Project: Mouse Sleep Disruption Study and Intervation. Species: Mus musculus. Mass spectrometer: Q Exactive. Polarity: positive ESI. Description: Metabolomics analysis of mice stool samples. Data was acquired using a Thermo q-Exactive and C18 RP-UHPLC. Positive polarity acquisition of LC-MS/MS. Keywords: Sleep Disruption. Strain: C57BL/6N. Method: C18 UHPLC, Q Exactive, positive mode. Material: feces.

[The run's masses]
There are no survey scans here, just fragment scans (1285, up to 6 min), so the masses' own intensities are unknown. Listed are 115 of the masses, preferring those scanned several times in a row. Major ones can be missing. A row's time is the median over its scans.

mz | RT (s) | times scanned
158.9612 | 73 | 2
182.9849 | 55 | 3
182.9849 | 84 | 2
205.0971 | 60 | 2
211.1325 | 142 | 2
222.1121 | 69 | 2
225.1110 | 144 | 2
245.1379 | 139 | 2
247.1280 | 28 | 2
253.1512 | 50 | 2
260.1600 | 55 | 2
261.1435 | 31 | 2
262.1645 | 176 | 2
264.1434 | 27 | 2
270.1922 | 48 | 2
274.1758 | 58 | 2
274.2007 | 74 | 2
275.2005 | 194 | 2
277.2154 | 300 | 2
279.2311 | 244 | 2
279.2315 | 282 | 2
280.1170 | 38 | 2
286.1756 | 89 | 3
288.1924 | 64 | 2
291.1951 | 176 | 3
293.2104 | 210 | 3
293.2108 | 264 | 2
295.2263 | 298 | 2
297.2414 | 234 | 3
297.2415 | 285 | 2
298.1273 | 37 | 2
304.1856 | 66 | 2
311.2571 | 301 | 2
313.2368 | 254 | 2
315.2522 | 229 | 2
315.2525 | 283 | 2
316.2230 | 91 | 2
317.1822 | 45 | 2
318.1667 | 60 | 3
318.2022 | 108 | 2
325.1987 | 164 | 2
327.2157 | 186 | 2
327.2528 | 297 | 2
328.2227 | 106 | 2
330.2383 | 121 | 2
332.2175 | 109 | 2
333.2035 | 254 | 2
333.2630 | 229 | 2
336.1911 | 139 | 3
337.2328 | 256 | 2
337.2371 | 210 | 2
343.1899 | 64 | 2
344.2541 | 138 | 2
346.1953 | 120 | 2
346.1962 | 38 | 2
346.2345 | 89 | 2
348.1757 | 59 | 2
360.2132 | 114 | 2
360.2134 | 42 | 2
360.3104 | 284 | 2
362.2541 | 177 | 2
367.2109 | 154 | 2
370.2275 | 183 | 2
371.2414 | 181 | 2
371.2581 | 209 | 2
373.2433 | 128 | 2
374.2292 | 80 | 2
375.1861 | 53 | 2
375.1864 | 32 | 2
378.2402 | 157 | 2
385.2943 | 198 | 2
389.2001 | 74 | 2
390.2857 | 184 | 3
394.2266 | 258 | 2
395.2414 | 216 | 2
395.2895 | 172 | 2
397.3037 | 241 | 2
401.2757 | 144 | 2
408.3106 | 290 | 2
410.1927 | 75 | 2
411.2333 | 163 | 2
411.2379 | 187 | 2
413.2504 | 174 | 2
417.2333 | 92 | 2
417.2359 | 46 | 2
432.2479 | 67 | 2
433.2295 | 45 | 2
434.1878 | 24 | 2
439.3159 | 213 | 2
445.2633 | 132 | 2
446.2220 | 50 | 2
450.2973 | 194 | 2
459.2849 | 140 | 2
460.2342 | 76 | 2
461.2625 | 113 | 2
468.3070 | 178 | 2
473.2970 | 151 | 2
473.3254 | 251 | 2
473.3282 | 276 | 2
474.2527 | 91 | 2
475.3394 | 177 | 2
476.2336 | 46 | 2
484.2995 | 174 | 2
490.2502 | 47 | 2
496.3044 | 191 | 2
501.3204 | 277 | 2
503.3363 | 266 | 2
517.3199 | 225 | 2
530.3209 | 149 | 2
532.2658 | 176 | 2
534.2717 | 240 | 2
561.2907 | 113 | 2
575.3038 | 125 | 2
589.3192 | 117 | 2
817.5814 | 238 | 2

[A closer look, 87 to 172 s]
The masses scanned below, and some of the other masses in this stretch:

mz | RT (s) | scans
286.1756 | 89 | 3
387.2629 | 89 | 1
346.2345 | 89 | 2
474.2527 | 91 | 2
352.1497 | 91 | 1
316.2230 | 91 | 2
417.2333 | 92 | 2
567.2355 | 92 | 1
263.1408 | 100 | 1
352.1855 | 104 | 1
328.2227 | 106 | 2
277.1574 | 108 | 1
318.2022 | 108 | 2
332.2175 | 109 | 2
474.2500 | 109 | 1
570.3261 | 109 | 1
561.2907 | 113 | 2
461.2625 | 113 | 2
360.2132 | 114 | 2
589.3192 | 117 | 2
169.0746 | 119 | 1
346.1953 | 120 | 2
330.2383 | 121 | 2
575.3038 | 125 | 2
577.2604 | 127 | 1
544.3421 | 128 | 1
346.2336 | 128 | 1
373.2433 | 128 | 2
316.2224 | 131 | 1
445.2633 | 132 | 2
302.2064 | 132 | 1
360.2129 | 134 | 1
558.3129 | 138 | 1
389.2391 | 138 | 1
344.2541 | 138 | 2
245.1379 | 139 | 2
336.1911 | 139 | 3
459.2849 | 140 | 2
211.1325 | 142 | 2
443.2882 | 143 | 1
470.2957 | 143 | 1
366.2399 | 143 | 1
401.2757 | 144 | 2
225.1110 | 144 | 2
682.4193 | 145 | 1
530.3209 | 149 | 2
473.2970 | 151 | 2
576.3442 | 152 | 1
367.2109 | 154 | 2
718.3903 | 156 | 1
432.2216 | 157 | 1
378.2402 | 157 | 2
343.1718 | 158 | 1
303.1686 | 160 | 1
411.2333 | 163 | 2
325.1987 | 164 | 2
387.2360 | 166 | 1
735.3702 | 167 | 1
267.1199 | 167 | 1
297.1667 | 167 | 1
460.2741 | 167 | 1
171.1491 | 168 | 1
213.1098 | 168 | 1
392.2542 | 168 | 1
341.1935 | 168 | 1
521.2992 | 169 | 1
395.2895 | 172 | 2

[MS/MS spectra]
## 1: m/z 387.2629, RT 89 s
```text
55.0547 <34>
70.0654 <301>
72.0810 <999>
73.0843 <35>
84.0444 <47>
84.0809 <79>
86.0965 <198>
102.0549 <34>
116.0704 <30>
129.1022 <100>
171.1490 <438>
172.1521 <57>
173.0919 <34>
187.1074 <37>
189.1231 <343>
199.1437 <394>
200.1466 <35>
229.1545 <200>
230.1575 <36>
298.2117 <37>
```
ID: Low-mass fragments fit 86.0965 C5H12N+, 84.0809 C5H10N+, 72.0810 C4H10N+, 70.0654 C4H8N+. Possible markers: 86.0965 (leucine or isoleucine immonium), 70.0654 (proline immonium). Candidate ion formulas, none certain: C23H35N2O3+, score 0.42. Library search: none.

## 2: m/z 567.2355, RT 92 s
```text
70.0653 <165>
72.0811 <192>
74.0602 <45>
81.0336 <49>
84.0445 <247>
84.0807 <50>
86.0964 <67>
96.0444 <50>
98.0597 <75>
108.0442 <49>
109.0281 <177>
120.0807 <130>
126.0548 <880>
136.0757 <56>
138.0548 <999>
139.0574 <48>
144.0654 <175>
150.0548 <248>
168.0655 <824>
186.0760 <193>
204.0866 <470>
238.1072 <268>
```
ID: Likely formula C23H38N2O14 ([M+H]+, ion C23H39N2O14+). Class: Organooxygen compounds.
Structure candidates for C23H38N2O14 [M+H]+, most likely first:
15% CCCC(=O)OCC1OC(O)C(NC(C)=O)C(OC(C)C(=O)O)C1OC1OC(CO)C(O)C(O)C1NC(C)=O (in silico)
85% something else
Annotated peaks:
70.0653 C4H8N+
72.0811 C4H10N+
74.0602 C3H8NO+
81.0336 C5H5O+
84.0445 C4H6NO+
84.0807 C5H10N+
86.0964 C5H12N+
96.0444 C5H6NO+
98.0597 C5H8NO+
108.0442 C6H6NO+
109.0281 C6H5O2+
120.0807 C8H10N+
126.0548 C6H8NO2+
136.0757 C8H10NO+
138.0548 C7H8NO2+
144.0654 C6H10NO3+
150.0548 C8H8NO2+
168.0655 C8H10NO3+
186.0760 C8H12NO4+
204.0866 C8H14NO5+
238.1072 C12H16NO4+

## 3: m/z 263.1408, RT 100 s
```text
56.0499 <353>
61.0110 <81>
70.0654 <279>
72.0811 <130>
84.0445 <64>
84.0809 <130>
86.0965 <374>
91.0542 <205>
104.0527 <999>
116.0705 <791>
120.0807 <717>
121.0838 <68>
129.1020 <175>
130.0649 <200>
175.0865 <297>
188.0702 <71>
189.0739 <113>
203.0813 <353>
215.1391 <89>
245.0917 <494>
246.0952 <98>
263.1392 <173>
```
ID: Likely formula C11H22N2O3S ([M+H]+, ion C11H23N2O3S+). This scan alone may not settle the call.
Annotated peaks:
56.0499 C3H6N+
61.0110 C2H5S+
70.0654 C4H8N+ loss of C7H15NO3S
72.0811 C4H10N+ loss of C7H13NO3S
84.0445 C4H6NO+ loss of C7H17NO2S
84.0809 C5H10N+ loss of C6H13NO3S
86.0965 C5H12N+ loss of C6H11NO3S
91.0542 C7H7+
104.0527 C4H10NS+ loss of C7H13NO3
116.0705 C5H10NO2+ loss of C6H13NOS
120.0807 C8H10N+
129.1020 C6H13N2O+ loss of C5H10O2S
130.0649 C9H8N+
215.1391 C10H19N2O3+ loss of CH4S
263.1392 C11H23N2O3S+ precursor

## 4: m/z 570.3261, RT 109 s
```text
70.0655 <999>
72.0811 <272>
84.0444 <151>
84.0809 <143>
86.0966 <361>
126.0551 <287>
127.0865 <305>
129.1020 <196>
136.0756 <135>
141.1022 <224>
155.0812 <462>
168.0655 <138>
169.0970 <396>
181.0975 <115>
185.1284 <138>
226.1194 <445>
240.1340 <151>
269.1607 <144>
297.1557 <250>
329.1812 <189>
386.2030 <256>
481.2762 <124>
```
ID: Likely formula C25H43N7O8 ([M+H]+, ion C25H44N7O8+). This scan alone may not settle the call.
Annotated peaks:
70.0655 C4H8N+
72.0811 C4H10N+
84.0444 C4H6NO+
84.0809 C5H10N+
86.0966 C5H12N+
126.0551 C6H8NO2+
127.0865 C6H11N2O+
129.1020 C6H13N2O+
136.0756 C8H10NO+
141.1022 C7H13N2O+
155.0812 C7H11N2O2+
168.0655 C8H10NO3+
169.0970 C8H13N2O2+
181.0975 C9H13N2O2+
185.1284 C9H17N2O2+
226.1194 C10H16N3O3+
240.1340 C11H18N3O3+
329.1812 C14H25N4O5+
386.2030 C16H28N5O6+ loss of C9H16N2O2
481.2762 C22H37N6O6+ loss of C3H7NO2

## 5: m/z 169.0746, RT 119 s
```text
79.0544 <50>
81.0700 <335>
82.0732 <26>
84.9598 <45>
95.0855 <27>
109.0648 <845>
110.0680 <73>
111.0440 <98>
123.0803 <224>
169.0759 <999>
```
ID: Low-mass fragments fit 79.0544 C6H7+. Formula: undetermined. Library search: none.

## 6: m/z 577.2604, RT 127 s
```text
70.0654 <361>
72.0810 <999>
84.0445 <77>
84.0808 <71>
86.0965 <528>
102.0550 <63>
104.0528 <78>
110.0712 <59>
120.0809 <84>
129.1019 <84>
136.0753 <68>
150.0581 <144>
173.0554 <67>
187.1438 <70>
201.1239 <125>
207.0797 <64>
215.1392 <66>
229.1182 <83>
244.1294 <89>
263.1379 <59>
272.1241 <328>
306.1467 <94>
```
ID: Likely formula C23H40N6O9S ([M+H]+, ion C23H41N6O9S+).
Annotated peaks:
70.0654 C4H8N+
72.0810 C4H10N+
84.0445 C4H6NO+
84.0808 C5H10N+
86.0965 C5H12N+
102.0550 C4H8NO2+
104.0528 C4H10NS+
110.0712 C5H8N3+
120.0809 C8H10N+
129.1019 C6H13N2O+
136.0753 C8H10NO+
150.0581 C5H12NO2S+
173.0554 C6H9N2O4+
187.1438 C9H19N2O2+
201.1239 C9H17N2O3+
215.1392 C10H19N2O3+
244.1294 C10H18N3O4+
263.1379 C14H19N2O3+
272.1241 C11H18N3O5+

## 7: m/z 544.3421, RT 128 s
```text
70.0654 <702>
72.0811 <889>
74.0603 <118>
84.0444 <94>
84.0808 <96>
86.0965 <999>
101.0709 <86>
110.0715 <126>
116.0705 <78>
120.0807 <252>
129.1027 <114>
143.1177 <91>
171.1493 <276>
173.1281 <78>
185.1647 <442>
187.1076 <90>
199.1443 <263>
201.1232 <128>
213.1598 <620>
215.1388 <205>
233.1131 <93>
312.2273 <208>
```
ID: Low-mass fragments fit 129.1027 C6H13N2O+, 120.0807 C8H10N+, 116.0705 C5H10NO2+, 101.0709 C4H9N2O+, 86.0965 C5H12N+, 84.0808 C5H10N+, 84.0444 C4H6NO+, 74.0603 C3H8NO+, 72.0811 C4H10N+, 70.0654 C4H8N+. Possible markers: 120.0807 (phenylalanine immonium), 86.0965 (leucine or isoleucine immonium), 70.0654 (proline immonium). Formula: undetermined. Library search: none.

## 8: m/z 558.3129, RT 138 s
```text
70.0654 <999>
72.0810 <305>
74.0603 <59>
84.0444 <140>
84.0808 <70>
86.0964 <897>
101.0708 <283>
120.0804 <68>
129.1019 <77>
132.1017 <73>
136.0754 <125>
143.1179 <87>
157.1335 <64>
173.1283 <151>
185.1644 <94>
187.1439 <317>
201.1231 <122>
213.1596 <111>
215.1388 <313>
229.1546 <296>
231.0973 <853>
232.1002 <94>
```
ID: Low-mass fragments fit 120.0804 C8H10N+, 101.0708 C4H9N2O+, 86.0964 C5H12N+, 84.0808 C5H10N+, 84.0444 C4H6NO+, 74.0603 C3H8NO+, 72.0810 C4H10N+, 70.0654 C4H8N+. Possible markers: 86.0964 (leucine or isoleucine immonium), 70.0654 (proline immonium). Formula: undetermined. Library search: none.

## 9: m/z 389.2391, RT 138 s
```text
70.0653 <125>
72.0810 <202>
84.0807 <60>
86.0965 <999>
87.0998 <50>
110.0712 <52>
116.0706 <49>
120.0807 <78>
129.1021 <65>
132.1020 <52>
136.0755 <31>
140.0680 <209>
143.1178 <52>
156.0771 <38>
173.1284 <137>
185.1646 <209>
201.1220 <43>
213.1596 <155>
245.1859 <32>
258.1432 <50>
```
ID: Likely formula C17H32N4O6 ([M+H]+, ion C17H33N4O6+). This scan alone may not settle the call.
Annotated peaks:
70.0653 C4H8N+
72.0810 C4H10N+
84.0807 C5H10N+
86.0965 C5H12N+
110.0712 C5H8N3+
116.0706 C5H10NO2+
120.0807 C8H10N+
129.1021 C6H13N2O+
132.1020 C6H14NO2+
143.1178 C7H15N2O+
173.1284 C8H17N2O2+
185.1646 C10H21N2O+
201.1220 C9H17N2O3+ loss of C8H16N2O3
213.1596 C11H21N2O2+ loss of C6H12N2O4
258.1432 C11H20N3O4+ loss of C6H13NO2

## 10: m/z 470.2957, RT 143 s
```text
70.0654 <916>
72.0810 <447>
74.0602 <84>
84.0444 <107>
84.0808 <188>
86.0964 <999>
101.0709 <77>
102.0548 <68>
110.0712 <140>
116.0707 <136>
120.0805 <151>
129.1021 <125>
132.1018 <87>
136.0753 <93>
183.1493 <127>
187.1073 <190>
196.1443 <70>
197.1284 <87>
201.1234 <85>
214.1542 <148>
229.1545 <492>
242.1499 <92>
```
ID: Likely formula C22H39N5O6 ([M+H]+, ion C22H40N5O6+).
Annotated peaks:
70.0654 C4H8N+
72.0810 C4H10N+
74.0602 C3H8NO+
84.0444 C4H6NO+
84.0808 C5H10N+
86.0964 C5H12N+
101.0709 C4H9N2O+
102.0548 C4H8NO2+
110.0712 C5H8N3+
116.0707 C5H10NO2+
120.0805 C8H10N+
129.1021 C6H13N2O+
132.1018 C6H14NO2+
136.0753 C8H10NO+
183.1493 C10H19N2O+
187.1073 C8H15N2O3+
196.1443 C10H18N3O+
197.1284 C10H17N2O2+
201.1234 C9H17N2O3+
214.1542 C10H20N3O2+
229.1545 C11H21N2O3+
242.1499 C11H20N3O3+

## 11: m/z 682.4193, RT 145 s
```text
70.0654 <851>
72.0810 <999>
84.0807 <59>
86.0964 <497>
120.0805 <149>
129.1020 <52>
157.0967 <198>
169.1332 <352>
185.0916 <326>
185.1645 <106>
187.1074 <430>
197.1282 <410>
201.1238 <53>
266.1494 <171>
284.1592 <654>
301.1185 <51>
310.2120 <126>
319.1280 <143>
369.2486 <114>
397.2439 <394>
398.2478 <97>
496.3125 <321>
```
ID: Low-mass fragments fit 120.0805 C8H10N+, 86.0964 C5H12N+, 84.0807 C5H10N+, 72.0810 C4H10N+, 70.0654 C4H8N+. Possible markers: 86.0964 (leucine or isoleucine immonium), 70.0654 (proline immonium). Formula: undetermined. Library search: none.

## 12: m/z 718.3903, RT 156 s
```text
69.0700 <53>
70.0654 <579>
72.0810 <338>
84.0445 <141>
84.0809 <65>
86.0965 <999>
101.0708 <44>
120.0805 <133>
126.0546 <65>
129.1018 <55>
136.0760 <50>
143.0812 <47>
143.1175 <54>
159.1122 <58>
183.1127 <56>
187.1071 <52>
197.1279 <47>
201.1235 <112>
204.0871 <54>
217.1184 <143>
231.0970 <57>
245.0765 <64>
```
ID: Low-mass fragments fit 136.0760 C8H10NO+, 120.0805 C8H10N+, 86.0965 C5H12N+, 84.0809 C5H10N+, 84.0445 C4H6NO+, 72.0810 C4H10N+, 70.0654 C4H8N+, 69.0700 C5H9+. Possible markers: 86.0965 (leucine or isoleucine immonium), 70.0654 (proline immonium). Formula: undetermined. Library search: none.

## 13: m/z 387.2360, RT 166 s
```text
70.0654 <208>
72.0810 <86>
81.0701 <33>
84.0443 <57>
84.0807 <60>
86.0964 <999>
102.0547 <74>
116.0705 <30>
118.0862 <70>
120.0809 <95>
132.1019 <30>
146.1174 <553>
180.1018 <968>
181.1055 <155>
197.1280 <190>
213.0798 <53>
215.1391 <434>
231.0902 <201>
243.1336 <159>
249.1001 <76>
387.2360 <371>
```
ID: Low-mass fragments fit 120.0809 C8H10N+, 118.0862 C5H12NO2+, 102.0547 C4H8NO2+, 86.0964 C5H12N+, 84.0807 C5H10N+, 84.0443 C4H6NO+, 72.0810 C4H10N+, 70.0654 C4H8N+. Possible markers: 86.0964 (leucine or isoleucine immonium), 70.0654 (proline immonium). Formula: undetermined. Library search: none.

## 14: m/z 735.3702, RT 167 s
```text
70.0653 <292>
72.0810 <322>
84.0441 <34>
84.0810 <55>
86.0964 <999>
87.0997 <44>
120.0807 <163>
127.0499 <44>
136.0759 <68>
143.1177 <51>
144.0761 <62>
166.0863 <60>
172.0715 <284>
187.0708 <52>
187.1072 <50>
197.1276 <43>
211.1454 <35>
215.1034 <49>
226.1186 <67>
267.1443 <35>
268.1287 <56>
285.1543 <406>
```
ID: Low-mass fragments fit 144.0761 C5H10N3O2+, 136.0759 C8H10NO+, 120.0807 C8H10N+, 86.0964 C5H12N+, 84.0810 C5H10N+, 72.0810 C4H10N+, 70.0653 C4H8N+. Possible markers: 120.0807 (phenylalanine immonium), 86.0964 (leucine or isoleucine immonium), 70.0653 (proline immonium). Formula: undetermined. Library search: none.

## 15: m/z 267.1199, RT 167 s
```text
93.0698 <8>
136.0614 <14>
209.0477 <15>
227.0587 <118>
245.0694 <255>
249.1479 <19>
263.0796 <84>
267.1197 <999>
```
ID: Ion formula probably C12H20NaO5+. Another ion of the same compound would help confirm this.

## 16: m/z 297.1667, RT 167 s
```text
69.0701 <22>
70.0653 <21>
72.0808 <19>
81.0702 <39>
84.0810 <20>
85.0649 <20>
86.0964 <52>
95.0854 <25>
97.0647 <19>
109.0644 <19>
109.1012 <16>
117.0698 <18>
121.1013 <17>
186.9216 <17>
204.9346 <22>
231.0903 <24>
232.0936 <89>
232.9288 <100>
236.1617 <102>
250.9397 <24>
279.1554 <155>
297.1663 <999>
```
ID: Neutral losses: H2O to 279.1554. Low-mass fragments fit 121.1013 C9H13+, 117.0698 C9H9+, 109.1012 C8H13+, 95.0854 C7H11+, 86.0964 C5H12N+, 84.0810 C5H10N+, 81.0702 C6H9+, 72.0808 C4H10N+, 70.0653 C4H8N+, 69.0701 C5H9+. Possible markers: 86.0964 (leucine or isoleucine immonium). Formula: undetermined. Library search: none.

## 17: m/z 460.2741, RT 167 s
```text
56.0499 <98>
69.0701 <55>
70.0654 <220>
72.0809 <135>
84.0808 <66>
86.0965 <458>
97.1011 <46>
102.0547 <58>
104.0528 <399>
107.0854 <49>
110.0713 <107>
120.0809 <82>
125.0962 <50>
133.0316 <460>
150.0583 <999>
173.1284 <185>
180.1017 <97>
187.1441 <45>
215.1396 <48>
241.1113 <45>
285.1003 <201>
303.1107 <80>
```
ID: Ion formula probably C23H42NO6S+.
Annotated peaks:
56.0499 C3H6N+
69.0701 C5H9+
70.0654 C4H8N+
72.0809 C4H10N+
84.0808 C5H10N+
86.0965 C5H12N+
97.1011 C7H13+
102.0547 C4H8NO2+
104.0528 C4H10NS+
107.0854 C8H11+
120.0809 C8H10N+
125.0962 C8H13O+
133.0316 C5H9O2S+
150.0583 C5H12NO2S+
180.1017 C10H14NO2+
241.1113 C9H21O5S+

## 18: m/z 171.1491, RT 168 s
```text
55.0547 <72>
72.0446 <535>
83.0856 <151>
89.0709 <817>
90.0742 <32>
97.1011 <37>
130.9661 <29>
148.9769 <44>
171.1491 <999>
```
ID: Likely formula C9H18N2O ([M+H]+, ion C9H19N2O+).
Structure candidates for C9H18N2O [M+H]+, most likely first:
28% 3-Cyclohexyl-1,1-dimethylurea, CN(C)C(=O)NC1CCCCC1
72% something else
Annotated peaks:
55.0547 C4H7+ loss of C5H12N2O
72.0446 C3H6NO+ loss of C6H13N
83.0856 C6H11+ loss of C3H8N2O
89.0709 C3H9N2O+ loss of C6H10
97.1011 C7H13+ loss of C2H6N2O
171.1491 C9H19N2O+ precursor

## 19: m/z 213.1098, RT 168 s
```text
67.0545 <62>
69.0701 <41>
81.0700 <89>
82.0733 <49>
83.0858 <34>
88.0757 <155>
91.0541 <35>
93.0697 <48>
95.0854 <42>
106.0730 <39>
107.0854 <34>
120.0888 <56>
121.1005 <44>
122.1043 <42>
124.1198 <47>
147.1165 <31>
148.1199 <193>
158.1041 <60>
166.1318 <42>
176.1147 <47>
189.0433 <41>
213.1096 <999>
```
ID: Ion formula probably C9H18NaO4+. This scan alone may not settle the call.

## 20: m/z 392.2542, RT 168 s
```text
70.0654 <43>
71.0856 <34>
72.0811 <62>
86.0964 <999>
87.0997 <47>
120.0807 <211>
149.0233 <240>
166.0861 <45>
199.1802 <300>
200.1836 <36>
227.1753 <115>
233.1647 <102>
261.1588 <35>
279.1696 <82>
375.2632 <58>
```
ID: [M+H]+ of C21H33N3O4; a weak lead is Leu-Ile-Phe, CCC(C)C(NC(=O)C(N)CC(C)C)C(=O)NC(Cc1ccccc1)C(=O)O or something close to it.
Annotated peaks:
70.0654 C4H8N+
72.0811 C4H10N+
86.0964 C5H12N+
120.0807 C8H10N+
149.0233 C8H5O3+
166.0861 C9H12NO2+
199.1802 C11H23N2O+ loss of C10H11NO3
227.1753 C12H23N2O2+ loss of C9H11NO2
233.1647 C14H21N2O+ loss of C7H13NO3
279.1696 C15H23N2O3+ loss of C6H11NO

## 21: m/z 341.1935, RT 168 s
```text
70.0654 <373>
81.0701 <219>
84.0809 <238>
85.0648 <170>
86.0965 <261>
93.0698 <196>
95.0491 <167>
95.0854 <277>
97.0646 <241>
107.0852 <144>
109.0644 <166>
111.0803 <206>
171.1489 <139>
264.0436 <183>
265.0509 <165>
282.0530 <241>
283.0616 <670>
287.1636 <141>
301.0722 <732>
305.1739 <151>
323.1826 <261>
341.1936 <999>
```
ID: Neutral losses: H2O to 323.1826, 2 H2O to 305.1739, 3 H2O to 287.1636. Low-mass fragments fit 107.0852 C8H11+, 95.0854 C7H11+, 93.0698 C7H9+, 86.0965 C5H12N+, 84.0809 C5H10N+, 81.0701 C6H9+, 70.0654 C4H8N+. Possible markers: 86.0965 (leucine or isoleucine immonium), 84.0809 (lysine or pipecolate immonium), 70.0654 (proline immonium). Formula: undetermined. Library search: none.

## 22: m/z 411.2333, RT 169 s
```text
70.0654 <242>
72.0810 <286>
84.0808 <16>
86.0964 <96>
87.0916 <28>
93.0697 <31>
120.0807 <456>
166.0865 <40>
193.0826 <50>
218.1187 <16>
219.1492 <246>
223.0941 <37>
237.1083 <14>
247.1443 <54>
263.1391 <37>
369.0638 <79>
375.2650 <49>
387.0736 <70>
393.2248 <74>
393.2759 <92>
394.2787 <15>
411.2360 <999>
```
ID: Neutral losses: H2O to 393.2248. Low-mass fragments fit 120.0807 C8H10N+, 93.0697 C7H9+, 87.0916 C4H11N2+, 86.0964 C5H12N+, 72.0810 C4H10N+, 70.0654 C4H8N+. Possible markers: 120.0807 (phenylalanine immonium), 86.0964 (leucine or isoleucine immonium), 70.0654 (proline immonium). Candidate ion formulas, none certain: C17H35N2O9+, score 0.45. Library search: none.

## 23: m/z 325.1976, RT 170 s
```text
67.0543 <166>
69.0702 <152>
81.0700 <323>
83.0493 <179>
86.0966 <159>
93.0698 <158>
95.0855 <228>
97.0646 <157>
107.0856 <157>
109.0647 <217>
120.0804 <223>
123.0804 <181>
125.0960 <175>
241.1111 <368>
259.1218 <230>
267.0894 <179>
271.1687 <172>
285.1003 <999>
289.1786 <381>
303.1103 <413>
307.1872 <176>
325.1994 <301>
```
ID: Neutral losses: H2O to 307.1872. Low-mass fragments fit 120.0804 C8H10N+, 107.0856 C8H11+, 95.0855 C7H11+, 93.0698 C7H9+, 86.0966 C5H12N+, 81.0700 C6H9+, 69.0702 C5H9+, 67.0543 C5H7+. Possible markers: 120.0804 (phenylalanine immonium), 86.0966 (leucine or isoleucine immonium). Formula: undetermined. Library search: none.

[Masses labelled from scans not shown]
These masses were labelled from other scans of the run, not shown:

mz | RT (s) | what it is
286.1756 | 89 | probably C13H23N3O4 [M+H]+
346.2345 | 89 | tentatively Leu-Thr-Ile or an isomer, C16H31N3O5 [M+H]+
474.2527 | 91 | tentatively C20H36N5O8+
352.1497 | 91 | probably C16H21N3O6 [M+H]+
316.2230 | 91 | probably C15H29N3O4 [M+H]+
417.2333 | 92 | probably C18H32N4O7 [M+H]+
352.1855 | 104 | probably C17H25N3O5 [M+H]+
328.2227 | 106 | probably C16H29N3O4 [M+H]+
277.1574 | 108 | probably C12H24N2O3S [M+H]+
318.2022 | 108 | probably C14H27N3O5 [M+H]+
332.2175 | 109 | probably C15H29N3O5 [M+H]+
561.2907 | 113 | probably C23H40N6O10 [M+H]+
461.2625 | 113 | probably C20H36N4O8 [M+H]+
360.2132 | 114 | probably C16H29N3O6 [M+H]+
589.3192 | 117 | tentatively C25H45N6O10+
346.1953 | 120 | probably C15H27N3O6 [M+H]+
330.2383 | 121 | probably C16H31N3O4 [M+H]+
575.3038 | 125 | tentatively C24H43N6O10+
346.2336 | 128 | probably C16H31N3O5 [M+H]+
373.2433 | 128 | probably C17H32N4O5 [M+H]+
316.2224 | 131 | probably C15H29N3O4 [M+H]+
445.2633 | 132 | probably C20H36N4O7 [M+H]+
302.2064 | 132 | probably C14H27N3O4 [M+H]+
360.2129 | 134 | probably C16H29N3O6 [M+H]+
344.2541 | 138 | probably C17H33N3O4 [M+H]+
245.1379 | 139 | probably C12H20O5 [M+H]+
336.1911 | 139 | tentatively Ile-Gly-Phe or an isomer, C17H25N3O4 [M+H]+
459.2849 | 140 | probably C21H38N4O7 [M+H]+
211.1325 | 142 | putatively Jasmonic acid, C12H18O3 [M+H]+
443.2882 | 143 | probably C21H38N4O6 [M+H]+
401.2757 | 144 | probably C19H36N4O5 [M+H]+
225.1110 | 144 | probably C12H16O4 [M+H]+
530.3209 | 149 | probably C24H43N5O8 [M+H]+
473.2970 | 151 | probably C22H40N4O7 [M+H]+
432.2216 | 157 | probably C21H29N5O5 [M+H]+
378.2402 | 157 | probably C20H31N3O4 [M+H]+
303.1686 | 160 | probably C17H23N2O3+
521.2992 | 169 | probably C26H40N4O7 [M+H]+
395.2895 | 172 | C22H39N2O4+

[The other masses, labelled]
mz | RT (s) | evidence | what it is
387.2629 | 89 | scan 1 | unknown
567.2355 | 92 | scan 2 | probably C23H38N2O14 [M+H]+
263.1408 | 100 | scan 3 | probably C11H22N2O3S [M+H]+
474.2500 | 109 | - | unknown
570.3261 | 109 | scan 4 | probably C25H43N7O8 [M+H]+
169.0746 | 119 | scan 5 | unknown
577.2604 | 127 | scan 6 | probably C23H40N6O9S [M+H]+
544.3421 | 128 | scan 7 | unknown
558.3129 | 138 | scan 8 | unknown
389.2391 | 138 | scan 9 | probably C17H32N4O6 [M+H]+
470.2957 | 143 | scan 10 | probably C22H39N5O6 [M+H]+
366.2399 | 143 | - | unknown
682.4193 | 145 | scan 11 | unknown
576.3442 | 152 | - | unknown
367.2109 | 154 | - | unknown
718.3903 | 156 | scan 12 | unknown
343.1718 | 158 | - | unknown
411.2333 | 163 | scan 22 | unknown
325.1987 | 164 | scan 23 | unknown
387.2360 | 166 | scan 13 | unknown
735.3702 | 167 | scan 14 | unknown
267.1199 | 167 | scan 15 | tentatively C12H20NaO5+
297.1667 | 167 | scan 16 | unknown
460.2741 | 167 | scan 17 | tentatively C23H42NO6S+
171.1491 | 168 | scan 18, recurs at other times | probably C9H18N2O [M+H]+ (perhaps background, or a peak's tail)
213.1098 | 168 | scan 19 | tentatively C9H18NaO4+
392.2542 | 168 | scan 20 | tentatively Leu-Ile-Phe or an isomer, C21H33N3O4 [M+H]+
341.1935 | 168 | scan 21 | unknown